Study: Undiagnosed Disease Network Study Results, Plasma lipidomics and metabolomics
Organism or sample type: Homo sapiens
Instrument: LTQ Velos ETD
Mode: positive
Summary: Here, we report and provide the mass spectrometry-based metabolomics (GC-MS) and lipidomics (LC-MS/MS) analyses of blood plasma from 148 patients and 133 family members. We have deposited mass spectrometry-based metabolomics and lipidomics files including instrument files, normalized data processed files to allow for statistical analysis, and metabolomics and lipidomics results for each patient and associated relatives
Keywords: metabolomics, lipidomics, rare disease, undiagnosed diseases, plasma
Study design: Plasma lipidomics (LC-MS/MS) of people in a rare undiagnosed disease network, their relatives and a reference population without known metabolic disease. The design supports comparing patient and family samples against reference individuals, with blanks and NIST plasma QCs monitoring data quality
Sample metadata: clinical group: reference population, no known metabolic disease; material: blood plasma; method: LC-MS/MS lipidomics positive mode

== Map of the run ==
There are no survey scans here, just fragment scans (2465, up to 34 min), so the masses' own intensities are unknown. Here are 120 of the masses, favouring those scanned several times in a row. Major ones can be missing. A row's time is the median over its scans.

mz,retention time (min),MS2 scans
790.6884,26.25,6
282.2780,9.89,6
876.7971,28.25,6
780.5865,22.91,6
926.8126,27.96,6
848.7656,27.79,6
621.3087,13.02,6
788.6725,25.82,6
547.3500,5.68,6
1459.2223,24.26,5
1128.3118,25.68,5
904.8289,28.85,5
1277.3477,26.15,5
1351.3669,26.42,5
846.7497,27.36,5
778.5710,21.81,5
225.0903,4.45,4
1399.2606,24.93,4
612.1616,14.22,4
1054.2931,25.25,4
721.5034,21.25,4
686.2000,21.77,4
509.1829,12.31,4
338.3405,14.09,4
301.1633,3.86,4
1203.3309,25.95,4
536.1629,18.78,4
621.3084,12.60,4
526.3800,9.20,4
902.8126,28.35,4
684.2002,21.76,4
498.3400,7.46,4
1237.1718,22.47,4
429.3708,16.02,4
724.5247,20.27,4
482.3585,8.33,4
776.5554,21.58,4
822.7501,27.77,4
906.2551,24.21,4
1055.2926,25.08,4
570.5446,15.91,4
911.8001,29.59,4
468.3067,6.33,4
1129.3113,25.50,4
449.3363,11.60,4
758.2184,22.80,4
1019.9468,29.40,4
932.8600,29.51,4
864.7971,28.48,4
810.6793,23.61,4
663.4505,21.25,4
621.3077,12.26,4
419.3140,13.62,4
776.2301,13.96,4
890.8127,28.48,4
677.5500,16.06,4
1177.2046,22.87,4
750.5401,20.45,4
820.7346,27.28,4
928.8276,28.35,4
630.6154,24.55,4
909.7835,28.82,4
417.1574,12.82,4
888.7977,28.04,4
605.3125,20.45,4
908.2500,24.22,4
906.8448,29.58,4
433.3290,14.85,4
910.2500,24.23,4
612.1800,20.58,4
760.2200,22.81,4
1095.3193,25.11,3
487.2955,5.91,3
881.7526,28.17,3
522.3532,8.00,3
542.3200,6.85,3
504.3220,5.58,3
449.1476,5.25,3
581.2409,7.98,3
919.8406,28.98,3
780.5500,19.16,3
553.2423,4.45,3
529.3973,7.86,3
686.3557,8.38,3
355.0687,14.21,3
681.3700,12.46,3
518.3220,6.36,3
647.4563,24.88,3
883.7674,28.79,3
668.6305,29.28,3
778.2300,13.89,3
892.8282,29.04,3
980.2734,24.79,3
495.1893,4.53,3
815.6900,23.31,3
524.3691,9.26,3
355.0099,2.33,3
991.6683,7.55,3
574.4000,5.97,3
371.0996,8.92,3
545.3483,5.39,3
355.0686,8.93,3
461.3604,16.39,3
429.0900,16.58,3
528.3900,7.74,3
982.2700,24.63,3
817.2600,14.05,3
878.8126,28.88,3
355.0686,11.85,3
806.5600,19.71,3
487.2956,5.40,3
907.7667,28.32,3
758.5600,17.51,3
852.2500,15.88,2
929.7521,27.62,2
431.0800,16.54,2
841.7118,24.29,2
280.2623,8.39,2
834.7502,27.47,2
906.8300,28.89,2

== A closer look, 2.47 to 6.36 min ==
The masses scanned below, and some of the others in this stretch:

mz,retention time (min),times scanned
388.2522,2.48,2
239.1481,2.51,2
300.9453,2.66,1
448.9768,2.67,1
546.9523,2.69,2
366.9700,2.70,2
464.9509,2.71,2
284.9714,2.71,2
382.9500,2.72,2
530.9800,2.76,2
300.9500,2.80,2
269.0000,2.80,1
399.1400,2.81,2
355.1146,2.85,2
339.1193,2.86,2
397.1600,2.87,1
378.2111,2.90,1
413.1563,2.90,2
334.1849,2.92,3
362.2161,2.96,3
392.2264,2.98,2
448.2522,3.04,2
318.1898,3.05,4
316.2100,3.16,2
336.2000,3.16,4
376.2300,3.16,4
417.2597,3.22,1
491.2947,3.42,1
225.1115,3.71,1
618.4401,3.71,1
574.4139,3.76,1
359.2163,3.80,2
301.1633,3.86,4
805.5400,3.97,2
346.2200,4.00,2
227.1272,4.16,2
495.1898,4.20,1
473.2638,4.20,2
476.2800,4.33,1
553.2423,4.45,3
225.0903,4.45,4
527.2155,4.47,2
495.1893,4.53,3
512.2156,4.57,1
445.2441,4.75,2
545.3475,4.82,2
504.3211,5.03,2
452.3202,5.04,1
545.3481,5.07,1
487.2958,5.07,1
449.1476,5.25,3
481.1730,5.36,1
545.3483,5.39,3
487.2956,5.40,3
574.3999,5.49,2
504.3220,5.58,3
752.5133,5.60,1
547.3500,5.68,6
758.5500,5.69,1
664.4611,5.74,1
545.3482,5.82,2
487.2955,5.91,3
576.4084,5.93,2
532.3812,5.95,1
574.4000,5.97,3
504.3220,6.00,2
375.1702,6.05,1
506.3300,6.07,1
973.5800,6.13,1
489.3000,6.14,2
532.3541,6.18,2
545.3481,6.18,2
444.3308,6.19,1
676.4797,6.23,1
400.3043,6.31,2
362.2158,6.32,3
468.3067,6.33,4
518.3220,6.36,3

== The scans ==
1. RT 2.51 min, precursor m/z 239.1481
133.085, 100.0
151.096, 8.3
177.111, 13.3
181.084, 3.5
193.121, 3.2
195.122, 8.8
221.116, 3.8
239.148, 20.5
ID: Likely pentaethylene glycol, OCCOCCOCCOCCOCCO (C10H22O6, [M+H]+). Estimated probability 0.89.
Structure candidates for C10H22O6 [M+H]+, most likely first:
pentaethylene glycol, OCCOCCOCCOCCOCCO (0.89)
other (0.11)
Fragment ions:
239.148 = C10H23O6+ precursor
195.122 = C8H19O5+ loss of C2H4O
177.111 = C8H17O4+ (*CCOCCOCCOCCO)
151.096 = C6H15O4+ (*OCCOCCOCCO)
133.085 = C6H13O3+ (*CCOCCOCCO)

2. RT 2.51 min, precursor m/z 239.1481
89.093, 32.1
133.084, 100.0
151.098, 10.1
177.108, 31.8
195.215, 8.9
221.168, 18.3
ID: Ion formula C10H23O6+; adduct and structure open. A better scan would help confirm this. Some main peaks are unassigned, so the spectrum may be mixed.

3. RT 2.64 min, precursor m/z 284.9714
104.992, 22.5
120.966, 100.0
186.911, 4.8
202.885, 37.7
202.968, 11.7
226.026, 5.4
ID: Likely inorganic or metal-containing ion. Estimated probability 0.80.

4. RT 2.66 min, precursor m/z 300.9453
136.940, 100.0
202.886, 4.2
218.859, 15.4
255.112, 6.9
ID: Reads as salt cluster ion (C6H9O6Na2K2+). Estimated probability 0.97.

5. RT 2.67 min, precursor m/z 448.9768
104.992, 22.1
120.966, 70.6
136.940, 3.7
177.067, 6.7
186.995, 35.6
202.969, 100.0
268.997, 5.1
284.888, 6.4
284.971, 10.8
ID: Likely inorganic or metal-containing ion. Estimated probability 0.80.

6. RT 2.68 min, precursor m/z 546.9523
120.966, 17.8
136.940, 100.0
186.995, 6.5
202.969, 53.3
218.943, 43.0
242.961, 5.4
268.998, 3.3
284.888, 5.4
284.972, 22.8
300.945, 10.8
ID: Likely inorganic or metal-containing ion. Estimated probability 0.80.

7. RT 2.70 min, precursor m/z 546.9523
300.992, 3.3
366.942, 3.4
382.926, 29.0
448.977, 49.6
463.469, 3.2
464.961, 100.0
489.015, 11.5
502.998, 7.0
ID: Likely inorganic or metal-containing ion. A better scan would help confirm this. Estimated probability 0.78.

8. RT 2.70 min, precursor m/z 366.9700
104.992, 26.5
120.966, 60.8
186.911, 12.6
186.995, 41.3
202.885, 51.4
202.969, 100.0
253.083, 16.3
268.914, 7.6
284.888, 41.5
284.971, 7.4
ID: Likely inorganic or metal-containing ion. Estimated probability 0.80.

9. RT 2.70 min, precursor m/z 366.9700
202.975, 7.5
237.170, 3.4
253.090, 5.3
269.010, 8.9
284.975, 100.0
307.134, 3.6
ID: Likely inorganic or metal-containing ion. A better scan would help confirm this. Estimated probability 0.78.

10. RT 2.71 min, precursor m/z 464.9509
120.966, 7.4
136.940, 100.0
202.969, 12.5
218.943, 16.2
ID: Likely inorganic or metal-containing ion. Estimated probability 0.80.

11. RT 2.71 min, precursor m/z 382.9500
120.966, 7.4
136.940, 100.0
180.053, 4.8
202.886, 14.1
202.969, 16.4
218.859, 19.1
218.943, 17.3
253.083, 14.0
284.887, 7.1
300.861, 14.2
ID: Likely inorganic or metal-containing ion. Estimated probability 0.80.

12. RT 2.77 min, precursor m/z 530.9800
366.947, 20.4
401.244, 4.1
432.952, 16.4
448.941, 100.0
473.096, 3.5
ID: Likely inorganic or metal-containing ion. A better scan would help confirm this. Estimated probability 0.78.

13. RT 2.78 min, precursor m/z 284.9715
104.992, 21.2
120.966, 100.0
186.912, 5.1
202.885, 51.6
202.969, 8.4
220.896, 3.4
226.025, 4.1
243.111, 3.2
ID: Likely inorganic or metal-containing ion. Estimated probability 0.80.

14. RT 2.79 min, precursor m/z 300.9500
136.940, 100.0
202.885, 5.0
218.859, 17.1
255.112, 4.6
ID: Likely inorganic or metal-containing ion. Estimated probability 0.80.

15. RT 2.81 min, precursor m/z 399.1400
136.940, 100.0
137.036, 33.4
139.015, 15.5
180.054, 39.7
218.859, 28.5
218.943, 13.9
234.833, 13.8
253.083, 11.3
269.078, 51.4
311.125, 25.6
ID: Tentative composition C20H24NaO7+. Estimated probability 0.56.
Structure candidates for C20H24O7 [M+Na]+, most likely first:
C=C1C(=O)OC2C1C(OC(=O)C1(C)OC1C)C(=O)C1(C)C=CCC(C)(O)C21 (0.14)
other (0.86)
Fragment ions:
311.125 = C17H20NaO4+ loss of C3H4O3
269.078 = C14H14NaO4+ loss of C6H10O3
253.083 = C14H14NaO3+ loss of C6H10O4
180.054 = C11H9NaO+•

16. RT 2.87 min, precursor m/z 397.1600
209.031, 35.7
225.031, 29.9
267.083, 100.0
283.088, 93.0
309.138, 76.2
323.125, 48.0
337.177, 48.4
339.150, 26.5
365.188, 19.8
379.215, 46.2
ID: Tentative composition C21H26NaO6+.

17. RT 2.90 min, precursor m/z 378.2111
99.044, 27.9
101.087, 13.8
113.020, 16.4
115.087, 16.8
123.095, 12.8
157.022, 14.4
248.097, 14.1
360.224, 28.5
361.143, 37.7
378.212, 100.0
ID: Fragments with one fitting formula: 99.044 C5H7O2+. No formula scored well. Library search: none.

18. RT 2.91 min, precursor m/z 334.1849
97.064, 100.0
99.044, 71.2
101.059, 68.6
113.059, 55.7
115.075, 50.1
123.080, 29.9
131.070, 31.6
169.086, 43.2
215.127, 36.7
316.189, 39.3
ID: Ion formula C15H28NO7+; adduct and structure open. A better scan would help confirm this. Estimated probability 0.95.
Fragment ions:
215.127 = C11H19O4+ loss of C4H9NO3
169.086 = C9H13O3+ loss of C6H15NO4
131.070 = C6H11O3+
123.080 = C8H11O+
115.075 = C6H11O2+
113.059 = C6H9O2+
101.059 = C5H9O2+
99.044 = C5H7O2+
97.064 = C6H9O+

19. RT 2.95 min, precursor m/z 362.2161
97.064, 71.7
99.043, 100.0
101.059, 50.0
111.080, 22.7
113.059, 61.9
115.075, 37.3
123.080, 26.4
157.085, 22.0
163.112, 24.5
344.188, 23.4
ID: Likely formula C17H28O7 ([M+NH4]+, ion C17H32NO7+). Estimated probability 0.77.
Fragment ions:
163.112 = C11H15O+
157.085 = C8H13O3+
123.080 = C8H11O+
115.075 = C6H11O2+
113.059 = C6H9O2+
111.080 = C7H11O+
101.059 = C5H9O2+
99.043 = C5H7O2+
97.064 = C6H9O+

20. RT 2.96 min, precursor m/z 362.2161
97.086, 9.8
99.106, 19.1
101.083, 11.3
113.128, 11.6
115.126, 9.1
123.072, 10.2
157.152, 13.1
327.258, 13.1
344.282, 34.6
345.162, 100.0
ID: Ion formula C17H32NO7+; adduct and structure open. A better scan would help confirm this.

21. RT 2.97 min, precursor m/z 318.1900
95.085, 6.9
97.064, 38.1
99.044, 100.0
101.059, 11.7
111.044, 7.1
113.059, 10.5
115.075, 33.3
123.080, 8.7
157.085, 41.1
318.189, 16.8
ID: Likely formula C15H24O6 ([M+NH4]+, ion C15H28NO6+). Estimated probability 0.87.
Structure candidates for C15H24O6 [M+NH4]+, most likely first:
CC=COC1C(C2COC(C)(C)O2)OC2OC(C)(C)OC21 (0.11)
other (0.89)
Fragment ions:
318.189 = C15H28NO6+ precursor
157.085 = C8H13O3+ loss of C7H15NO3
123.080 = C8H11O+ loss of C7H17NO5
115.075 = C6H11O2+
113.059 = C6H9O2+
111.044 = C6H7O2+
101.059 = C5H9O2+
99.044 = C5H7O2+
97.064 = C6H9O+
95.085 = C7H11+

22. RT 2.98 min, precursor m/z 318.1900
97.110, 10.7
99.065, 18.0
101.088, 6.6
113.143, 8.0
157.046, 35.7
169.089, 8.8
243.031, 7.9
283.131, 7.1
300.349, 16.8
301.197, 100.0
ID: Ion formula C15H28NO6+; adduct and structure open. A better scan would help confirm this. Some main peaks are unassigned, so the spectrum may be mixed.

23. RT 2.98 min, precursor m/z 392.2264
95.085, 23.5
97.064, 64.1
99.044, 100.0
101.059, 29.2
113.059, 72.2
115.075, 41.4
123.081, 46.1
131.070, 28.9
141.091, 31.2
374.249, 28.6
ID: Tentative composition C18H34NO8+. Another ion of the same compound would help confirm this. Estimated probability 0.57.
Fragment ions:
141.091 = C8H13O2+
131.070 = C6H11O3+
123.081 = C8H11O+
115.075 = C6H11O2+
113.059 = C6H9O2+
101.059 = C5H9O2+
99.044 = C5H7O2+
97.064 = C6H9O+
95.085 = C7H11+

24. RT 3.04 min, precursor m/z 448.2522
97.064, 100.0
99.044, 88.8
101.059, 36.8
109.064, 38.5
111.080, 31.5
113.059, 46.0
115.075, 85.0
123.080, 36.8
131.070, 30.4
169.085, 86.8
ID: Tentative composition C21H38NO9+. Estimated probability 0.59.
Fragment ions:
169.085 = C9H13O3+
131.070 = C6H11O3+
123.080 = C8H11O+
115.075 = C6H11O2+
113.059 = C6H9O2+
111.080 = C7H11O+
109.064 = C7H9O+
101.059 = C5H9O2+
99.044 = C5H7O2+
97.064 = C6H9O+

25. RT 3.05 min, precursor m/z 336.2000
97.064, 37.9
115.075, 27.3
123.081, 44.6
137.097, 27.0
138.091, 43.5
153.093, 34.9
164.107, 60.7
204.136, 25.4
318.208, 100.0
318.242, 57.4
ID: Tentative composition C15H30NO7+. Another ion of the same compound would help confirm this.

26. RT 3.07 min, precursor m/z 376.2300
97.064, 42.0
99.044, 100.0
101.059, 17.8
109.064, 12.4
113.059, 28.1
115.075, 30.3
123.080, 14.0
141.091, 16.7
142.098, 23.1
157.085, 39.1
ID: Ranked ion formulas (unconfirmed): C16H35NNaO7+ 0.68; C18H34NO7+ 0.15. Top candidate: [M+Na]+ of C16H35NO7. Under C16H35NNaO7+: peaks explained: 157.085 C8H13O3+, 141.091 C8H13O2+, 123.080 C8H11O+, 115.075 C6H11O2+, 113.059 C6H9O2+, 109.064 C7H9O+, 101.059 C5H9O2+, 99.044 C5H7O2+, 97.064 C6H9O+. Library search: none.

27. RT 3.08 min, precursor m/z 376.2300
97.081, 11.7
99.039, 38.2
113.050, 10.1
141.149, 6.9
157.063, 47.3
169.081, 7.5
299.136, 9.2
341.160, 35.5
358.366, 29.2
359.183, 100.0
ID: Tentative composition C18H34NO7+. A better scan would help confirm this. Some main peaks are unassigned, so the spectrum may be mixed.

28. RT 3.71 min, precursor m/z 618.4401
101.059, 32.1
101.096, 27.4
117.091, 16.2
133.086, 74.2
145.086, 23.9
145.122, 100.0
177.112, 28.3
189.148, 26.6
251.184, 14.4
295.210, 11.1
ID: Tentative composition C29H64NO12+. Estimated probability 0.54.
Fragment ions:
295.210 = C14H31O6+
251.184 = C12H27O5+
189.148 = C10H21O3+
177.112 = C8H17O4+
145.122 = C8H17O2+
145.086 = C7H13O3+
133.086 = C6H13O3+
117.091 = C6H13O2+
101.096 = C6H13O+
101.059 = C5H9O2+

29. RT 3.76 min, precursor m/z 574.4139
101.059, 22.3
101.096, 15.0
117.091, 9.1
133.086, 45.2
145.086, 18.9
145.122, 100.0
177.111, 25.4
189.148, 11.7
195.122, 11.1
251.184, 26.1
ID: Tentative composition C27H60NO11+. Estimated probability 0.56.
Structure candidates for C27H56O11 [M+NH4]+, most likely first:
CCCCCCCOCCOCCOCCOCCOCCOCCOCCOCCOCCOCCO (0.20)
CCCCOCCOCCOCCOCCOCCOCCOCCOCCOCCOCCOCCC (0.04)
CCCCOCCOCCOCCOCCOCCOCCOCCOCCOCCOCCOC(C)C (0.04)
other (0.72)
Fragment ions:
251.184 = C12H27O5+
195.122 = C8H19O5+
189.148 = C10H21O3+
177.111 = C8H17O4+
145.122 = C8H17O2+
145.086 = C7H13O3+
133.086 = C6H13O3+
117.091 = C6H13O2+
101.096 = C6H13O+
101.059 = C5H9O2+

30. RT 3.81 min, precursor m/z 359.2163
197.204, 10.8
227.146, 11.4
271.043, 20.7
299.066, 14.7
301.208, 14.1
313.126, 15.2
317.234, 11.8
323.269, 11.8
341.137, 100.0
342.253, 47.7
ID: Ion formula C17H31N2O6+; adduct and structure open. Another ion of the same compound would help confirm this.

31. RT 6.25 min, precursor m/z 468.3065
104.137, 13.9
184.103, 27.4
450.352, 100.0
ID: Tentative composition C22H47NO7P+. Some main peaks are unassigned, so the spectrum may be mixed.

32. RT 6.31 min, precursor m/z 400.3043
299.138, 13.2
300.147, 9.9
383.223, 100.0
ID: Tentative composition C22H42NO5+. A better scan would help confirm this. Some main peaks are unassigned, so the spectrum may be mixed.

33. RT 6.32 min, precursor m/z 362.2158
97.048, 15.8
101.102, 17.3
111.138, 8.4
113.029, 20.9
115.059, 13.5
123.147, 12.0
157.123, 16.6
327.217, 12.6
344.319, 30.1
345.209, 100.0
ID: Ion formula C17H32NO7+; adduct and structure open. A better scan would help confirm this.

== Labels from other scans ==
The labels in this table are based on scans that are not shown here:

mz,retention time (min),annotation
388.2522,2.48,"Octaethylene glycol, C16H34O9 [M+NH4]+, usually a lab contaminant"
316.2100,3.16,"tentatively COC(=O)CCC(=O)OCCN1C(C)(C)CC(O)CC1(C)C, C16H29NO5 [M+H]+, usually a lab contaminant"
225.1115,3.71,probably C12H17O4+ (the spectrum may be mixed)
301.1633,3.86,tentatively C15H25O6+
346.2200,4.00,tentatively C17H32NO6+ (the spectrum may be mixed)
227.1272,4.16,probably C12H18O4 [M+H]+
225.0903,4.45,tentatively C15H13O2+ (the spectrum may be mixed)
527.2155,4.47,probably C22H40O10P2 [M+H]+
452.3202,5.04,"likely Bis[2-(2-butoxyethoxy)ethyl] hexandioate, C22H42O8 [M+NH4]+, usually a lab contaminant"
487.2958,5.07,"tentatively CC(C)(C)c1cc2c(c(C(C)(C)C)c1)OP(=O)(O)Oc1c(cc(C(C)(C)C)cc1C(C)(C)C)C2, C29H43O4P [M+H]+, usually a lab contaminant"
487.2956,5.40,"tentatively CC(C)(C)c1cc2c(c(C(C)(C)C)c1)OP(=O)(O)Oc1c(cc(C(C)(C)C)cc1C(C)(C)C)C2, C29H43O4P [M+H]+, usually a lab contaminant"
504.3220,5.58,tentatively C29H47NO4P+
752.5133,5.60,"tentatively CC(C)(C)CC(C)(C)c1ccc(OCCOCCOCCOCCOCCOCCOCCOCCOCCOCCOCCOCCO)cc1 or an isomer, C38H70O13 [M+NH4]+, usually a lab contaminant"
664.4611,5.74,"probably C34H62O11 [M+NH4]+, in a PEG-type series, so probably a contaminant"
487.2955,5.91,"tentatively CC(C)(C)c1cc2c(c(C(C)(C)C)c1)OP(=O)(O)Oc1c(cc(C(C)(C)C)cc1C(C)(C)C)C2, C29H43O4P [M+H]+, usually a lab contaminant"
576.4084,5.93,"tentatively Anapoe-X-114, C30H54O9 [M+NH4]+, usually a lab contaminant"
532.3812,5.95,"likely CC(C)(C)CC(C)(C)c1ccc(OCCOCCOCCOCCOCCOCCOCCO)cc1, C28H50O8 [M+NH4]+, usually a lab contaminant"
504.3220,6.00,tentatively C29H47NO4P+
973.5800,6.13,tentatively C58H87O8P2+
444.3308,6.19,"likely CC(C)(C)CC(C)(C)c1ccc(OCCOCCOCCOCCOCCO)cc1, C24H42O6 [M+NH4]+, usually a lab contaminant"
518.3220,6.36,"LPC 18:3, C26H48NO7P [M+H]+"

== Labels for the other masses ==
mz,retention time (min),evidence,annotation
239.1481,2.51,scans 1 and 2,"likely pentaethylene glycol, C10H22O6 [M+H]+, usually a lab contaminant"
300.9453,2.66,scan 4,probably a salt cluster ion
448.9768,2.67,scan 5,probably an inorganic or metal-containing ion
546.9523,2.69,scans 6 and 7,probably an inorganic or metal-containing ion
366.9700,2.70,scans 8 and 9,probably an inorganic or metal-containing ion
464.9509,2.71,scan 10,probably an inorganic or metal-containing ion
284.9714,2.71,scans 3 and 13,probably an inorganic or metal-containing ion
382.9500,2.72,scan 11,probably an inorganic or metal-containing ion
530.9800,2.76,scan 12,probably an inorganic or metal-containing ion
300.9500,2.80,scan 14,probably an inorganic or metal-containing ion
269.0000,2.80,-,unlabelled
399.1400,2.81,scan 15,tentatively C20H24NaO7+
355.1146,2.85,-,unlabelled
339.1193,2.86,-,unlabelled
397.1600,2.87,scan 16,tentatively C21H26NaO6+
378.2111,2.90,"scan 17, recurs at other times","unlabelled (perhaps background, or a peak's tail)"
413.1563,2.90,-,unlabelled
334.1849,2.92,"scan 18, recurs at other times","probably C15H28NO7+ (perhaps background, or a peak's tail)"
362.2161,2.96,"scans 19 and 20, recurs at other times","probably C17H28O7 [M+NH4]+ (perhaps background, or a peak's tail)"
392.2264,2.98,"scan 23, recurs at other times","tentatively C18H34NO8+ (perhaps background, or a peak's tail)"
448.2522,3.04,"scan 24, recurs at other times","tentatively C21H38NO9+ (perhaps background, or a peak's tail)"
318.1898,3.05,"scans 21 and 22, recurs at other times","probably C15H24O6 [M+NH4]+ (perhaps background, or a peak's tail)"
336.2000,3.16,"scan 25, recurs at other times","tentatively C15H30NO7+ (perhaps background, or a peak's tail)"
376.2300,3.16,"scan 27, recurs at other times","tentatively C18H34NO7+ (the spectrum may be mixed) (perhaps background, or a peak's tail)"
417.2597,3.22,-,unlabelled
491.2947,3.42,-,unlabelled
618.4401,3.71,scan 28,tentatively C29H64NO12+
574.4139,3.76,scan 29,tentatively C27H60NO11+
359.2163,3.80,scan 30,probably C17H31N2O6+
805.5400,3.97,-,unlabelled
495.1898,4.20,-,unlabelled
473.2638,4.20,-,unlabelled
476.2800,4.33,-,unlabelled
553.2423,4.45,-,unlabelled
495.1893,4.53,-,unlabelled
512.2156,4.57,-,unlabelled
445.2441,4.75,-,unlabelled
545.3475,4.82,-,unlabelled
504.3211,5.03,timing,"probably [M+NH4]+ of the molecule that gives 487.2958 (C29H43O4P), usually a lab contaminant"
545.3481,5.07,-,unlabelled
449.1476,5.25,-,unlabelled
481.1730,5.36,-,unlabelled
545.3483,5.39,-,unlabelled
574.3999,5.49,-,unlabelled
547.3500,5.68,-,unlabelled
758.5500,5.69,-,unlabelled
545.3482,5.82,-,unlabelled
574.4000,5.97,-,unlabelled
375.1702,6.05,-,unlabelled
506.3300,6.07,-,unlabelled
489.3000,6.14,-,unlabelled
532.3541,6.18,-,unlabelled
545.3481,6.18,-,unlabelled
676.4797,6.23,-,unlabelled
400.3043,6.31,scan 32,tentatively C22H42NO5+ (the spectrum may be mixed)
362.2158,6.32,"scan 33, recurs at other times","probably C17H32NO7+ (perhaps background, or a peak's tail)"
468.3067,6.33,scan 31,tentatively C22H47NO7P+ (the spectrum may be mixed)

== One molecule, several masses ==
- At 5.07 min, 2 masses probably come from one molecule, tentatively CC(C)(C)c1cc2c(c(C(C)(C)C)c1)OP(=O)(O)Oc1c(cc(C(C)(C)C)cc1C(C)(C)C)C2 (C29H43O4P), usually a lab contaminant: 487.2958 [M+H]+ and 504.3211 [M+NH4]+.